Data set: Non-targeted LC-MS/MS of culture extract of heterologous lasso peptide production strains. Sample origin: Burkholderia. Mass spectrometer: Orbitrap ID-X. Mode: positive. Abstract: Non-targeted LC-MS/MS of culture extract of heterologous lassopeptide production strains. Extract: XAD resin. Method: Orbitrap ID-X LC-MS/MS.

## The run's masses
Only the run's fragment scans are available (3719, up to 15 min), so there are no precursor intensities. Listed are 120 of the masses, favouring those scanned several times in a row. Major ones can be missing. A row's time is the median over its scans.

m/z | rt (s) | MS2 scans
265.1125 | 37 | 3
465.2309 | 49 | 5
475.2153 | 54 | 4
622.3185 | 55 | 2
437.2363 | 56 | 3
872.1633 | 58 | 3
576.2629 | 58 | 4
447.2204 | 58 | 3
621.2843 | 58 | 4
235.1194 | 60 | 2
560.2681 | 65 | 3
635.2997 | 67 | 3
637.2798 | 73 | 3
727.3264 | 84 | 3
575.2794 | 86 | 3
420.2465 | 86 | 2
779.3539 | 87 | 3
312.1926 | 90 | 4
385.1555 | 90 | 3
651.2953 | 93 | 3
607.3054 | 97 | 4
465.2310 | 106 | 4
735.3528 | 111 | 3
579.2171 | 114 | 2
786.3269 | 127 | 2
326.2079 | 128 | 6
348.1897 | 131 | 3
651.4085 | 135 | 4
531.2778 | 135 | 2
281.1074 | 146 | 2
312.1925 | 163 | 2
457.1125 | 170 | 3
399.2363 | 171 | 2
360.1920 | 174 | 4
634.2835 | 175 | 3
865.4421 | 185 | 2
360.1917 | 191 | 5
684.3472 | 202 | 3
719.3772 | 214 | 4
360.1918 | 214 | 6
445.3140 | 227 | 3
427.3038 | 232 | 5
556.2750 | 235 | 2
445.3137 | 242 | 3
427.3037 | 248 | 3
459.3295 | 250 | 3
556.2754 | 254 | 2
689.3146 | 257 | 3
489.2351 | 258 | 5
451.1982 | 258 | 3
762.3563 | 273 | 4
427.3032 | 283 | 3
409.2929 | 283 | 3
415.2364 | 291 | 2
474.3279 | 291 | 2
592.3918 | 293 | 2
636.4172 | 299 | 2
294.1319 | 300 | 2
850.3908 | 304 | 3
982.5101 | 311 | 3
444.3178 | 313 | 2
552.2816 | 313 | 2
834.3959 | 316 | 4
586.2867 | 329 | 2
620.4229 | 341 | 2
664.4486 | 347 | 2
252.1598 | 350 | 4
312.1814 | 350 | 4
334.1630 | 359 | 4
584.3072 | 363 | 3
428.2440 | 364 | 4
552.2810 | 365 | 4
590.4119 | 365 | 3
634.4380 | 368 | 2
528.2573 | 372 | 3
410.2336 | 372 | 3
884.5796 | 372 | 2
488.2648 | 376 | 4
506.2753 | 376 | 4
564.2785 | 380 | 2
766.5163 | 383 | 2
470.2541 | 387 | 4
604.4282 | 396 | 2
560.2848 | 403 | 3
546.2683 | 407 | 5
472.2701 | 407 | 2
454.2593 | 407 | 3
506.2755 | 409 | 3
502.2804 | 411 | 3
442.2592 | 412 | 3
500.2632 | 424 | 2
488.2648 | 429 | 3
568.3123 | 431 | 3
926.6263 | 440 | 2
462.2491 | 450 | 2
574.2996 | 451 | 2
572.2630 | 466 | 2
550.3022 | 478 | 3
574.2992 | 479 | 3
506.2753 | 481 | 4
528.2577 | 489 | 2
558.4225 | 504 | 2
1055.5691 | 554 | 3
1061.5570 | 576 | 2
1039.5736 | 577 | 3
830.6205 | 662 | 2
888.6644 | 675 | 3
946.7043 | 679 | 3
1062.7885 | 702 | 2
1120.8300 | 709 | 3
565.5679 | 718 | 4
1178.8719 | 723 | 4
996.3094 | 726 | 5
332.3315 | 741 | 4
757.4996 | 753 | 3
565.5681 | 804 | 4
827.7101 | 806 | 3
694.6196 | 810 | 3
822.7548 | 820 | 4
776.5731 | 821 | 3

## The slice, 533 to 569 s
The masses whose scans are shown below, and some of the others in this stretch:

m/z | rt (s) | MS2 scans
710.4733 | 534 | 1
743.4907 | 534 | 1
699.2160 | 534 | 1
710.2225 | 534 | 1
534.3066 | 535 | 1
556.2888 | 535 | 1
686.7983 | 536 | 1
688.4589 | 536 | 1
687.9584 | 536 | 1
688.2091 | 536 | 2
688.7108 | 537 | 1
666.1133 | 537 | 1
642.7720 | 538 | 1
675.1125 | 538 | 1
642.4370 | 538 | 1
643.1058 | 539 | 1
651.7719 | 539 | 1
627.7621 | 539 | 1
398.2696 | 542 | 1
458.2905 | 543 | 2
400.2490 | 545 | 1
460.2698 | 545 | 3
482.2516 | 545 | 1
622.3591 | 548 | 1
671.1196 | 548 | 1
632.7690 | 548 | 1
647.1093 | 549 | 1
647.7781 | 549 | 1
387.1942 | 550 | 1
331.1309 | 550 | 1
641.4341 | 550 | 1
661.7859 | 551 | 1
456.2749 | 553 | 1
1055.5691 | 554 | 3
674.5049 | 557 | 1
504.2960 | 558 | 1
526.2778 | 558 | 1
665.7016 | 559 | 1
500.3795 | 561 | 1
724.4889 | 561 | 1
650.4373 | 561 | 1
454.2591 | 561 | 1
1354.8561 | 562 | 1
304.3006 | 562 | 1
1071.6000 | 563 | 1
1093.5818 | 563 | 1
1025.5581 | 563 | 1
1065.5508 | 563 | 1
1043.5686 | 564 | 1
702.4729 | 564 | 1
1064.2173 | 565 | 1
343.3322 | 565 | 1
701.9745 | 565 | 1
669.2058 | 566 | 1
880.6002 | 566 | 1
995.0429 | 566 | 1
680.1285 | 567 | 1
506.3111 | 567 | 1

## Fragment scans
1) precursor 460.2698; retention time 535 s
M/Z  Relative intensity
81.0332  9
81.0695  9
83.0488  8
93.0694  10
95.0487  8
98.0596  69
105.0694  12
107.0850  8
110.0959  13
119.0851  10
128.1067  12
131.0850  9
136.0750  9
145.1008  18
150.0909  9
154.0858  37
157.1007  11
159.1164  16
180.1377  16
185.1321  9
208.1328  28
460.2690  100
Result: Composition C26H38NO6+; not identified further.
Annotated peaks: m/z 81.0332 C5H5O+; m/z 81.0695 C6H9+; m/z 83.0488 C5H7O+; m/z 93.0694 C7H9+; m/z 95.0487 C6H7O+; m/z 98.0596 C5H8NO+; m/z 105.0694 C8H9+; m/z 107.0850 C8H11+; m/z 110.0959 C7H12N+; m/z 119.0851 C9H11+; m/z 128.1067 C7H14NO+; m/z 131.0850 C10H11+; m/z 136.0750 C8H10NO+; m/z 145.1008 C11H13+; m/z 150.0909 C9H12NO+; m/z 154.0858 C8H12NO2+; m/z 157.1007 C12H13+; m/z 159.1164 C12H15+; m/z 180.1377 C11H18NO+; m/z 185.1321 C14H17+; m/z 208.1328 C12H18NO2+; m/z 460.2690 C26H38NO6+ (precursor)

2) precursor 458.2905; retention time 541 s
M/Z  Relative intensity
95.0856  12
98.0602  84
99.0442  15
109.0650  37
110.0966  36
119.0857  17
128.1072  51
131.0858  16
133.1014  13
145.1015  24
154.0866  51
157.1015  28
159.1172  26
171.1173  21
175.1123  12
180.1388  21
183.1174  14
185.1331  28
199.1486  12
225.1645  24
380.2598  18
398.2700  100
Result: Composition C27H40NO5+; not identified further.
Annotated peaks: m/z 95.0856 C7H11+; m/z 98.0602 C5H8NO+; m/z 99.0442 C5H7O2+; m/z 109.0650 C7H9O+; m/z 110.0966 C7H12N+; m/z 119.0857 C9H11+; m/z 128.1072 C7H14NO+; m/z 131.0858 C10H11+; m/z 145.1015 C11H13+; m/z 154.0866 C8H12NO2+; m/z 157.1015 C12H13+; m/z 159.1172 C12H15+; m/z 171.1173 C13H15+; m/z 175.1123 C12H15O+; m/z 180.1388 C11H18NO+; m/z 183.1174 C14H15+; m/z 185.1331 C14H17+; m/z 199.1486 C15H19+; m/z 225.1645 C17H21+; m/z 380.2598 C25H34NO2+ loss of C2H6O3; m/z 398.2700 C25H36NO3+ loss of C2H4O2

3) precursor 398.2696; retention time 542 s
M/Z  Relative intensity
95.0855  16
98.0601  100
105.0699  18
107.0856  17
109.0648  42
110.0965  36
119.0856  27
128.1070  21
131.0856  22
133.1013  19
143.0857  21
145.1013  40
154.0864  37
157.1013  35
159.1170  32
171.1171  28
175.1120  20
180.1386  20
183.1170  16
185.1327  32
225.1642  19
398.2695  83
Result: Tentative composition C25H36NO3+.
Annotated peaks: m/z 95.0855 C7H11+; m/z 98.0601 C5H8NO+; m/z 105.0699 C8H9+; m/z 107.0856 C8H11+; m/z 109.0648 C7H9O+; m/z 110.0965 C7H12N+; m/z 119.0856 C9H11+; m/z 128.1070 C7H14NO+; m/z 131.0856 C10H11+; m/z 143.0857 C11H11+; m/z 145.1013 C11H13+; m/z 154.0864 C8H12NO2+; m/z 157.1013 C12H13+; m/z 159.1170 C12H15+; m/z 171.1171 C13H15+; m/z 175.1120 C12H15O+; m/z 180.1386 C11H18NO+; m/z 183.1170 C14H15+; m/z 185.1327 C14H17+; m/z 225.1642 C17H21+ loss of C8H15NO3; m/z 398.2695 C25H36NO3+ (precursor)

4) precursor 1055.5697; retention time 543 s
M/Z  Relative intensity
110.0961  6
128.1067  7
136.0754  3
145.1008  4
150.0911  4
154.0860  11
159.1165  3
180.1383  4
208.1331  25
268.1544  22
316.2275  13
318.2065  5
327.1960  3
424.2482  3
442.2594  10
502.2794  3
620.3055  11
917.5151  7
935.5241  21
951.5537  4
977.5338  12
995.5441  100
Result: Mass differences fit C2H4O2 to 995.5441. Small ions: 110.0961 C7H12N+. No confident formula. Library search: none.

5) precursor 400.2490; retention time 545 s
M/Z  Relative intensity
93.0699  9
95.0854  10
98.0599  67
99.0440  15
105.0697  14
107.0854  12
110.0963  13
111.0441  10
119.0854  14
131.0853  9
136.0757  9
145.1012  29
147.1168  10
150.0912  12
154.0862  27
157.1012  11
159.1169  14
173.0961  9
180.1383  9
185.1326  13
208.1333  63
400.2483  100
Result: Composition C24H34NO4+; not identified further.
Annotated peaks: m/z 93.0699 C7H9+; m/z 95.0854 C7H11+; m/z 98.0599 C5H8NO+; m/z 99.0440 C5H7O2+; m/z 105.0697 C8H9+; m/z 107.0854 C8H11+; m/z 110.0963 C7H12N+; m/z 111.0441 C6H7O2+; m/z 119.0854 C9H11+; m/z 131.0853 C10H11+; m/z 136.0757 C8H10NO+; m/z 145.1012 C11H13+; m/z 147.1168 C11H15+; m/z 150.0912 C9H12NO+; m/z 154.0862 C8H12NO2+; m/z 157.1012 C12H13+; m/z 159.1169 C12H15+; m/z 173.0961 C12H13O+; m/z 180.1383 C11H18NO+; m/z 185.1326 C14H17+; m/z 208.1333 C12H18NO2+ loss of C12H16O2; m/z 400.2483 C24H34NO4+ (precursor)

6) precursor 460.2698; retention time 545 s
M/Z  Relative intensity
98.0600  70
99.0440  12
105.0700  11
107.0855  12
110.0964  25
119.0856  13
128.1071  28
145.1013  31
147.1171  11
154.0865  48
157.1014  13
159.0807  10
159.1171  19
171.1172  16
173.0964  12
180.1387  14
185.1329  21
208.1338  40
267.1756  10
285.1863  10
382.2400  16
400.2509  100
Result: Composition C26H38NO6+; not identified further.
Structure candidates, most likely first: CC(=O)OC(C)C=CC(=O)NC1CC(C)C(CC=C(C)C=CC2OCCC3(CO3)C2O)OC1C as [M+H-H2O]+ 18%; Spliceostatin E, CC(=O)OC(C)C=CC(=O)NC1CC(C)C(CC=C(C)C=CC2CC(C)=CC(=O)O2)OC1C as [M+H]+ 13%; none of these 69%
Annotated peaks: m/z 98.0600 C5H8NO+; m/z 99.0440 C5H7O2+; m/z 105.0700 C8H9+; m/z 107.0855 C8H11+; m/z 110.0964 C7H12N+; m/z 119.0856 C9H11+; m/z 128.1071 C7H14NO+; m/z 145.1013 C11H13+; m/z 147.1171 C11H15+; m/z 154.0865 C8H12NO2+; m/z 157.1014 C12H13+; m/z 159.0807 C11H11O+; m/z 159.1171 C12H15+; m/z 171.1172 C13H15+; m/z 173.0964 C12H13O+; m/z 180.1387 C11H18NO+; m/z 185.1329 C14H17+; m/z 208.1338 C12H18NO2+; m/z 267.1756 C19H23O+ loss of C7H15NO5; m/z 285.1863 C19H25O2+ loss of C7H13NO4

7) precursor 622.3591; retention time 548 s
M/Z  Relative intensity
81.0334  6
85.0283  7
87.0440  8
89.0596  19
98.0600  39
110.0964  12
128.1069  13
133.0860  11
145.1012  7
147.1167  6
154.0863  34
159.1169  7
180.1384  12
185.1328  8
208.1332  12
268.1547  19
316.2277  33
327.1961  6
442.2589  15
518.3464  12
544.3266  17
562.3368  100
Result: Composition C33H52NO10+; not identified further.
Structure candidates for C33H51NO10 [M+H]+, most likely first: CCOC(C)OC1C(C=CC(C)=CCC2OC(C)C(NC(=O)C=CC(C)OC(C)=O)CC2C)OC(CC(=O)OC)CC12CO2 13%; CCCCC(=O)OCC1(O)CC(C=CC(C)=CCC2OC(C)C(NC(=O)C=CC(C)OC(C)=O)CC2C)OC(CC(=O)O)C1 (in silico) 5%; none of these 82%
Annotated peaks: m/z 81.0334 C5H5O+; m/z 85.0283 C4H5O2+; m/z 87.0440 C4H7O2+; m/z 89.0596 C4H9O2+; m/z 98.0600 C5H8NO+; m/z 110.0964 C7H12N+; m/z 128.1069 C7H14NO+; m/z 145.1012 C11H13+; m/z 147.1167 C11H15+; m/z 154.0863 C8H12NO2+; m/z 159.1169 C12H15+; m/z 180.1384 C11H18NO+; m/z 185.1328 C14H17+; m/z 208.1332 C12H18NO2+; m/z 268.1547 C14H22NO4+; m/z 316.2277 C20H30NO2+; m/z 327.1961 C21H27O3+; m/z 442.2589 C26H36NO5+ loss of C7H16O5; m/z 518.3464 C30H48NO6+ loss of C3H4O4; m/z 544.3266 C31H46NO7+ loss of C2H6O3; m/z 562.3368 C31H48NO8+ loss of C2H4O2

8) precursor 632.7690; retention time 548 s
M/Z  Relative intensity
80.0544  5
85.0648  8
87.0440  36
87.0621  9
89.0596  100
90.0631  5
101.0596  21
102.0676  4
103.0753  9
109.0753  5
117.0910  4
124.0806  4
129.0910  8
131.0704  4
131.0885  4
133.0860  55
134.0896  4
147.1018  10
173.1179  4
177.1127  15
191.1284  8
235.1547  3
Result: Small ions: 147.1018 C7H15O3+, 129.0910 C7H13O2+, 103.0753 C5H11O2+, 101.0596 C5H9O2+, 89.0596 C4H9O2+, 87.0440 C4H7O2+, 85.0648 C5H9O+. Possible markers: 89.0596 (polyethylene glycol unit). No confident formula. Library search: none.

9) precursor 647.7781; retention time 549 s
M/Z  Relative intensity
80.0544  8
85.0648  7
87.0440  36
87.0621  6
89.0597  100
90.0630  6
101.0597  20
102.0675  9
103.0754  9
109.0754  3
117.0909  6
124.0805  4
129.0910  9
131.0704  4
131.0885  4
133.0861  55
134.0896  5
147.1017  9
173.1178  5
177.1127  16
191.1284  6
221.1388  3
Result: Small ions: 173.1178 C9H17O3+, 147.1017 C7H15O3+, 129.0910 C7H13O2+, 117.0909 C6H13O2+, 103.0754 C5H11O2+, 101.0597 C5H9O2+, 89.0597 C4H9O2+, 87.0440 C4H7O2+, 85.0648 C5H9O+. Possible markers: 89.0597 (polyethylene glycol unit). No confident formula. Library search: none.

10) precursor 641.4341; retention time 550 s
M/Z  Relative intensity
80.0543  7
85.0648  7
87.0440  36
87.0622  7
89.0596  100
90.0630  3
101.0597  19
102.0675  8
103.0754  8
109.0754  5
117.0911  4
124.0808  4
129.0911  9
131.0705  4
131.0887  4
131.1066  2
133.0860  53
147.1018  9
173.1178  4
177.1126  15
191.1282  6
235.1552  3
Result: Small ions: 147.1018 C7H15O3+, 129.0911 C7H13O2+, 109.0754 C6H9N2+, 103.0754 C5H11O2+, 101.0597 C5H9O2+, 89.0596 C4H9O2+, 87.0440 C4H7O2+, 85.0648 C5H9O+. Possible markers: 89.0596 (polyethylene glycol unit). No confident formula. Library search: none.

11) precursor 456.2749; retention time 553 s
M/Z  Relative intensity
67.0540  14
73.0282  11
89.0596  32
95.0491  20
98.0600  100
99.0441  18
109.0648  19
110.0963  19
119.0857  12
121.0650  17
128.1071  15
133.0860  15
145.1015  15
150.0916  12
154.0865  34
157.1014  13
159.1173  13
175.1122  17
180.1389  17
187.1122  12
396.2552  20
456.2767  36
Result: Composition C27H38NO5+; not identified further.
Annotated peaks: m/z 67.0540 C5H7+; m/z 73.0282 C3H5O2+; m/z 95.0491 C6H7O+; m/z 98.0600 C5H8NO+; m/z 99.0441 C5H7O2+; m/z 109.0648 C7H9O+; m/z 110.0963 C7H12N+; m/z 119.0857 C9H11+; m/z 121.0650 C8H9O+; m/z 128.1071 C7H14NO+; m/z 145.1015 C11H13+; m/z 150.0916 C9H12NO+; m/z 154.0865 C8H12NO2+; m/z 157.1014 C12H13+; m/z 159.1173 C12H15+; m/z 175.1122 C12H15O+; m/z 180.1389 C11H18NO+; m/z 187.1122 C13H15O+; m/z 396.2552 C25H34NO3+ loss of C2H4O2; m/z 456.2767 C27H38NO5+ (precursor)

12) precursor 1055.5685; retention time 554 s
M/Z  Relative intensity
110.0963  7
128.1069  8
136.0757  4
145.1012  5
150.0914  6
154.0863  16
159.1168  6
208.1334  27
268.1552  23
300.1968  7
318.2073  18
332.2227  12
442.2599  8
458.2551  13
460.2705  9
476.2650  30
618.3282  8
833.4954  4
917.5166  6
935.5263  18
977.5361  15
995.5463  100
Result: Mass differences fit C2H4O2 to 995.5463. Small ions: 159.1168 C12H15+, 154.0863 C8H12NO2+, 150.0914 C9H12NO+, 128.1069 C7H14NO+, 110.0963 C7H12N+. No confident formula. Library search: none.

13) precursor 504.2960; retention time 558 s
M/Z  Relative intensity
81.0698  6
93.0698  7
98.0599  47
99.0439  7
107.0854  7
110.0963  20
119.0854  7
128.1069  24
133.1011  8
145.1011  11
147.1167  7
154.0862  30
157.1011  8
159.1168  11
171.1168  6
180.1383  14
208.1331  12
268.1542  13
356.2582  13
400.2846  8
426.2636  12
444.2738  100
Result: Ion C28H42NO7+, likely [M+H]+ of C28H41NO7; structure open.
Structure candidates, most likely first: CC(=O)OC(C)C=CC(=O)NC1CC(C)C(CC=C(C)C=CC2OC3(CC3)CC3(CO3)C2O)OC1C as [M+H]+ 18%; Spliceostatin B, C=C1CC(C=CC(C)=CCC2OC(C)C(NC(=O)C=CC(C)OC(C)=O)CC2C)OC(CC(=O)O)C1 as [M+H]+ 9%; COC1(C)CC2(CO2)C(O)C(C=CC(C)=CCC2OC(C)C(NC(=O)C=CC(C)OC(C)=O)CC2C)O1 as [M+H-H2O]+ 3%; none of these 70%
Annotated peaks: m/z 81.0698 C6H9+; m/z 93.0698 C7H9+; m/z 98.0599 C5H8NO+; m/z 99.0439 C5H7O2+; m/z 107.0854 C8H11+; m/z 110.0963 C7H12N+; m/z 119.0854 C9H11+; m/z 128.1069 C7H14NO+; m/z 145.1011 C11H13+; m/z 147.1167 C11H15+; m/z 154.0862 C8H12NO2+; m/z 157.1011 C12H13+; m/z 159.1168 C12H15+; m/z 171.1168 C13H15+; m/z 180.1383 C11H18NO+; m/z 208.1331 C12H18NO2+; m/z 268.1542 C14H22NO4+; m/z 356.2582 C23H34NO2+ loss of C5H8O5; m/z 400.2846 C25H38NO3+ loss of C3H4O4; m/z 426.2636 C26H36NO4+ loss of C2H6O3; m/z 444.2738 C26H38NO5+ loss of C2H4O2

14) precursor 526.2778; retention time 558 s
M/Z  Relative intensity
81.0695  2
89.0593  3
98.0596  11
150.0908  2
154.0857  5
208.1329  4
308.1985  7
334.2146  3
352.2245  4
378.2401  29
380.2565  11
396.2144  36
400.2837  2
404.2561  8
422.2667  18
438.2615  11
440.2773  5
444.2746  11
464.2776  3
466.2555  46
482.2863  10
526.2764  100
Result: Comes out with scan 13, and the two masses fit one molecule, C28H41NO7, as [M+H]+ there and [M+Na]+ here. [M+Na]+ of C28H41NO7; a weak lead is Spliceostatin B, C=C1CC(C=CC(C)=CCC2OC(C)C(NC(=O)C=CC(C)OC(C)=O)CC2C)OC(CC(=O)O)C1 or something close to it.
Structure candidates for C28H41NO7 [M+Na]+, most likely first: Spliceostatin B, C=C1CC(C=CC(C)=CCC2OC(C)C(NC(=O)C=CC(C)OC(C)=O)CC2C)OC(CC(=O)O)C1 12%; CC(=O)OC(C)C=CC(=O)NC1CC(C)C(CC=C(C)C=CC2OC3(CC3)CC3(CO3)C2O)OC1C 6%; CC(=O)OC(C)C=CC(=O)NC1CC(C)C(CC=C(C)C=CC2CC3(CO3)CC(CC=O)O2)OC1C 4%; none of these 78%
Annotated peaks: m/z 81.0695 C6H9+; m/z 98.0596 C5H8NO+; m/z 150.0908 C9H12NO+; m/z 154.0857 C8H12NO2+; m/z 208.1329 C12H18NO2+; m/z 308.1985 C19H27NNaO+; m/z 334.2146 C21H29NNaO+ loss of C7H12O6; m/z 352.2245 C21H31NNaO2+ loss of C7H10O5; m/z 378.2401 C23H33NNaO2+ loss of C5H8O5; m/z 380.2565 C23H35NNaO2+ loss of C5H6O5; m/z 396.2144 C22H31NNaO4+ loss of C6H10O3; m/z 404.2561 C25H35NNaO2+ loss of C3H6O5; m/z 422.2667 C25H37NNaO3+ loss of C3H4O4; m/z 438.2615 C25H37NNaO4+ loss of C3H4O3; m/z 440.2773 C25H39NNaO4+ loss of C3H2O3; m/z 444.2746 C26H38NO5+ loss of C2H3NaO2; m/z 464.2776 C27H39NNaO4+ loss of CH2O3; m/z 466.2555 C26H37NNaO5+ loss of C2H4O2; m/z 482.2863 C27H41NNaO5+ loss of CO2; m/z 526.2764 C28H41NNaO7+ (precursor)

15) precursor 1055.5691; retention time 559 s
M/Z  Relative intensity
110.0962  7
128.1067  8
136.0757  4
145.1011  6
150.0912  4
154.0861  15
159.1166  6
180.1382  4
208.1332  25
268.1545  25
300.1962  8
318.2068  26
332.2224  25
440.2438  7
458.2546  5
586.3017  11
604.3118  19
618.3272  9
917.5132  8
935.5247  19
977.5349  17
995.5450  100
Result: Mass differences fit C2H4O2 to 995.5450. Small ions: 159.1166 C12H15+, 154.0861 C8H12NO2+, 145.1011 C11H13+, 110.0962 C7H12N+. No confident formula. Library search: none.

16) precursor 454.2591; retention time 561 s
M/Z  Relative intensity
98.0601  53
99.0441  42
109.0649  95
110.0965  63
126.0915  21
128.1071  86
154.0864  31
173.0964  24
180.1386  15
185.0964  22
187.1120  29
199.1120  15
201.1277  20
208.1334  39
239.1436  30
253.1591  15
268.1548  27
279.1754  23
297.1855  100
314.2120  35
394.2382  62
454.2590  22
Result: [M+H-2H2O]+ of C27H39NO7; a weak lead is C=C1CC2(CO2)C(O)C(C=CC(C)=CCC2OC(C)C(NC(=O)C=CC(C)OC(C)=O)CC2C)O1 or something close to it.
Structure candidates for C27H39NO7 [M+H-2H2O]+, most likely first: C=C1CC2(CO2)C(O)C(C=CC(C)=CCC2OC(C)C(NC(=O)C=CC(C)OC(C)=O)CC2C)O1 32%; none of these 68%
Annotated peaks: m/z 98.0601 C5H8NO+; m/z 99.0441 C5H7O2+; m/z 109.0649 C7H9O+; m/z 110.0965 C7H12N+; m/z 126.0915 C7H12NO+; m/z 128.1071 C7H14NO+; m/z 154.0864 C8H12NO2+; m/z 173.0964 C12H13O+; m/z 180.1386 C11H18NO+; m/z 185.0964 C13H13O+; m/z 187.1120 C13H15O+; m/z 199.1120 C14H15O+; m/z 201.1277 C14H17O+; m/z 208.1334 C12H18NO2+; m/z 239.1436 C17H19O+; m/z 253.1591 C18H21O+; m/z 268.1548 C14H22NO4+ loss of C13H14O; m/z 279.1754 C20H23O+ loss of C7H13NO4; m/z 297.1855 C20H25O2+ loss of C7H11NO3; m/z 314.2120 C20H28NO2+ loss of C7H8O3; m/z 394.2382 C25H32NO3+ loss of C2H4O2; m/z 454.2590 C27H36NO5+ (precursor)

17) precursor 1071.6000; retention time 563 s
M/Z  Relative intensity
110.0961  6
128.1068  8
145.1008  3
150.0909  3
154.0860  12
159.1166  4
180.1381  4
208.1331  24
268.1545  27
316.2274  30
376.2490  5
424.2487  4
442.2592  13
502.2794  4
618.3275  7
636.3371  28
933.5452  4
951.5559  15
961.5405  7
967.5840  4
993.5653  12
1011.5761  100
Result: Mass differences fit C2H4O2 to 1011.5761. Small ions: 110.0961 C7H12N+. No confident formula. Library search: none.

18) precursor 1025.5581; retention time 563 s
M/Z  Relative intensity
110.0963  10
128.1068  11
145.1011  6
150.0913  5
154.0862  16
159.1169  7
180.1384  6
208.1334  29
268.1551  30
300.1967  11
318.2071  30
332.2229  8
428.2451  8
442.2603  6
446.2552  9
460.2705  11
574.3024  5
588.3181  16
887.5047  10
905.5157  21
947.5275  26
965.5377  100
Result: Mass differences fit C2H4O2 to 965.5377. Small ions: 159.1169 C12H15+, 154.0862 C8H12NO2+, 150.0913 C9H12NO+, 145.1011 C11H13+, 128.1068 C7H14NO+, 110.0963 C7H12N+. No confident formula. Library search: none.

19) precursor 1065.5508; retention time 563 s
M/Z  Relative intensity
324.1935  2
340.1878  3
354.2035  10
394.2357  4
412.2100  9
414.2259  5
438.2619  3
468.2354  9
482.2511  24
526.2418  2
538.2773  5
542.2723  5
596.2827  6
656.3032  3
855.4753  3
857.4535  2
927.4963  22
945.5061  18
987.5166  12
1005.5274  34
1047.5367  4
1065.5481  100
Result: Mass differences fit H2O to 1047.5367, C2H4O2 to 1005.5274. No confident formula. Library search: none.

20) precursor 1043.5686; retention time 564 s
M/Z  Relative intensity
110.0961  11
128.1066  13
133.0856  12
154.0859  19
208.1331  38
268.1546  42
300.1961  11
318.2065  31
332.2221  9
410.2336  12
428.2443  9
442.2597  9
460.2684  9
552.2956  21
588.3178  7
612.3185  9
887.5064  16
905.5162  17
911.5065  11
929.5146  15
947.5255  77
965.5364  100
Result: Small ions: 110.0961 C7H12N+. No confident formula. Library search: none.

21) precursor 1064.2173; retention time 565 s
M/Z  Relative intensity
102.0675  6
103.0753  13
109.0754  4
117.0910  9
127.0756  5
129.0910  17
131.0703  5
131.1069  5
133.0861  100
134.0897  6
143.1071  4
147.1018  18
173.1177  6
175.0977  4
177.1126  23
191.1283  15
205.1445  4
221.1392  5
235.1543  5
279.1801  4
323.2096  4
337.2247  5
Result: Small ions: 173.1177 C9H17O3+, 147.1018 C7H15O3+, 131.1069 C7H15O2+, 131.0703 C6H11O3+, 129.0910 C7H13O2+, 127.0756 C7H11O2+, 117.0910 C6H13O2+, 103.0753 C5H11O2+. No confident formula. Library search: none.

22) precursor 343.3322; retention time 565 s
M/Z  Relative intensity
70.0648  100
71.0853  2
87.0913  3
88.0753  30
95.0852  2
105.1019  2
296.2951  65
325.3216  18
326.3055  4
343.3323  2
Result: Ion C20H43N2O2+, likely [M+H]+ of C20H42N2O2; structure open.
Annotated peaks: m/z 70.0648 C4H8N+; m/z 88.0753 C4H10NO+; m/z 296.2951 C19H38NO+ loss of CH5NO; m/z 325.3216 C20H41N2O+ loss of H2O; m/z 326.3055 C20H40NO2+ loss of NH3; m/z 343.3323 C20H43N2O2+ (precursor)

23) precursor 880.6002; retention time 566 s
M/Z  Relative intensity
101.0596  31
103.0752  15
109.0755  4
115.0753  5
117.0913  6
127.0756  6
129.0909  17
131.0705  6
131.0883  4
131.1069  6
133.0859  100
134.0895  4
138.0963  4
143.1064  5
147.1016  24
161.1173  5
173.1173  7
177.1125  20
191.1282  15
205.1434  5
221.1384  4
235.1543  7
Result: Small ions: 173.1173 C9H17O3+, 147.1016 C7H15O3+, 131.1069 C7H15O2+, 131.0705 C6H11O3+, 129.0909 C7H13O2+, 127.0756 C7H11O2+, 117.0913 C6H13O2+, 103.0752 C5H11O2+, 101.0596 C5H9O2+. No confident formula. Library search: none.

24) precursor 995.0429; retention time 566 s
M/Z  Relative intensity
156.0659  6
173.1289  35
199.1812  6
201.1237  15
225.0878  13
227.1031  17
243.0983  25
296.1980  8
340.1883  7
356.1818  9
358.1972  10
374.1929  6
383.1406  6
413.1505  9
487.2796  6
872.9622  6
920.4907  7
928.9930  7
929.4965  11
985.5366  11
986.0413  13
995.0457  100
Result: Small ions: 173.1289 C8H17N2O2+, 156.0659 C7H10NO3+. No confident formula. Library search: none.

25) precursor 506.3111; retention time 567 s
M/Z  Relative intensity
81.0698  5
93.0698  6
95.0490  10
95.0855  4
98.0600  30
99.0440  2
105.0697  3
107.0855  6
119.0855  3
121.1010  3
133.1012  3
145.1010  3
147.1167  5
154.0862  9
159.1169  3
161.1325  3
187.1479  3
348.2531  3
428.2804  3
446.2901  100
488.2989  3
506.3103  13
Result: Ion C28H44NO7+, likely [M+H]+ of C28H43NO7; structure open.
Annotated peaks: m/z 81.0698 C6H9+; m/z 93.0698 C7H9+; m/z 95.0490 C6H7O+; m/z 98.0600 C5H8NO+; m/z 107.0855 C8H11+; m/z 147.1167 C11H15+; m/z 154.0862 C8H12NO2+; m/z 446.2901 C26H40NO5+ loss of C2H4O2; m/z 506.3103 C28H44NO7+ (precursor)

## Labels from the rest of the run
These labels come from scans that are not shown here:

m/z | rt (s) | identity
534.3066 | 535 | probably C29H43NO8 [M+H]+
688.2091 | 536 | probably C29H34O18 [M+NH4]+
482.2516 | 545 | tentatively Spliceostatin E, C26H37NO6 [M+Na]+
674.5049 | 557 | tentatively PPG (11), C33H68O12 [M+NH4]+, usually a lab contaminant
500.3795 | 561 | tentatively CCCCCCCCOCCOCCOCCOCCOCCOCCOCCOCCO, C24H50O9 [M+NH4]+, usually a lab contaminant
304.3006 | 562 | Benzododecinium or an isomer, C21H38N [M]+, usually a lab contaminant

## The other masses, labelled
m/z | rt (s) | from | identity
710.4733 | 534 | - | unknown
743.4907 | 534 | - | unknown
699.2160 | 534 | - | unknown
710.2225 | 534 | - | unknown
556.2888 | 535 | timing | probably [M+Na]+ of the molecule that gives 534.3066 (C29H43NO8)
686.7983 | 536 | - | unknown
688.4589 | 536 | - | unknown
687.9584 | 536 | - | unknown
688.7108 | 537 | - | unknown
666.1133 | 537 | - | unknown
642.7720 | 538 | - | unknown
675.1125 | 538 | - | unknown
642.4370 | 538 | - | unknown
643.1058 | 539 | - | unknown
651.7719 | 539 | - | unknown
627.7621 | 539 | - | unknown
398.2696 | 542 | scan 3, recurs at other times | tentatively C25H36NO3+ (perhaps background, or a peak's tail)
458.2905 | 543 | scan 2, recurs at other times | C27H40NO5+ (perhaps background, or a peak's tail)
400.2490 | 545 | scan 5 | C24H34NO4+
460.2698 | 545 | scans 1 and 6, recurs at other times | C26H38NO6+ (perhaps background, or a peak's tail)
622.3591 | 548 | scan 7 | C33H52NO10+
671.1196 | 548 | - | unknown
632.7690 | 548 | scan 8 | unknown
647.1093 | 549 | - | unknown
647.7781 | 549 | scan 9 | unknown
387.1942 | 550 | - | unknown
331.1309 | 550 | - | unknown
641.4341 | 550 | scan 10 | unknown
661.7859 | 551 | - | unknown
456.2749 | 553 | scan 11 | C27H38NO5+
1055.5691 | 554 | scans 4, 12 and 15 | unknown
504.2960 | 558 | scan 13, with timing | probably [M+H]+ of the molecule that gives 526.2778 (tentatively Spliceostatin B or an isomer)
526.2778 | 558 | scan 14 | tentatively Spliceostatin B or an isomer, C28H41NO7 [M+Na]+
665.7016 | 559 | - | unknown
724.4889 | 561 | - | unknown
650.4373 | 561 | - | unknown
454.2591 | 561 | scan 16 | tentatively C=C1CC2(CO2)C(O)C(C=CC(C)=CCC2OC(C)C(NC(=O)C=CC(C)OC(C)=O)CC2C)O1 or an isomer, C27H39NO7 [M+H-2H2O]+
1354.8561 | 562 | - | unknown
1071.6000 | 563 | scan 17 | unknown
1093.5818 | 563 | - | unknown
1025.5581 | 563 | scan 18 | unknown
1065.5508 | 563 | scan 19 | unknown
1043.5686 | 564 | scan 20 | unknown
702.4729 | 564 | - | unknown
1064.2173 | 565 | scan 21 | unknown
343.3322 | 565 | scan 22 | probably C20H42N2O2 [M+H]+
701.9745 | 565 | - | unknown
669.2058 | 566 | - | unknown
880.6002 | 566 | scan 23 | unknown
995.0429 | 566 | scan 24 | unknown
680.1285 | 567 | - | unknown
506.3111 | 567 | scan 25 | probably C28H43NO7 [M+H]+

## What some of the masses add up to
- At 535 s, 2 masses probably come from one molecule, C29H43NO8: 534.3066 [M+H]+ and 556.2888 [M+Na]+.
- At 558 s, 2 masses probably come from one molecule, tentatively Spliceostatin B or an isomer (C28H41NO7): 526.2778 [M+Na]+ and 504.2960 [M+H]+.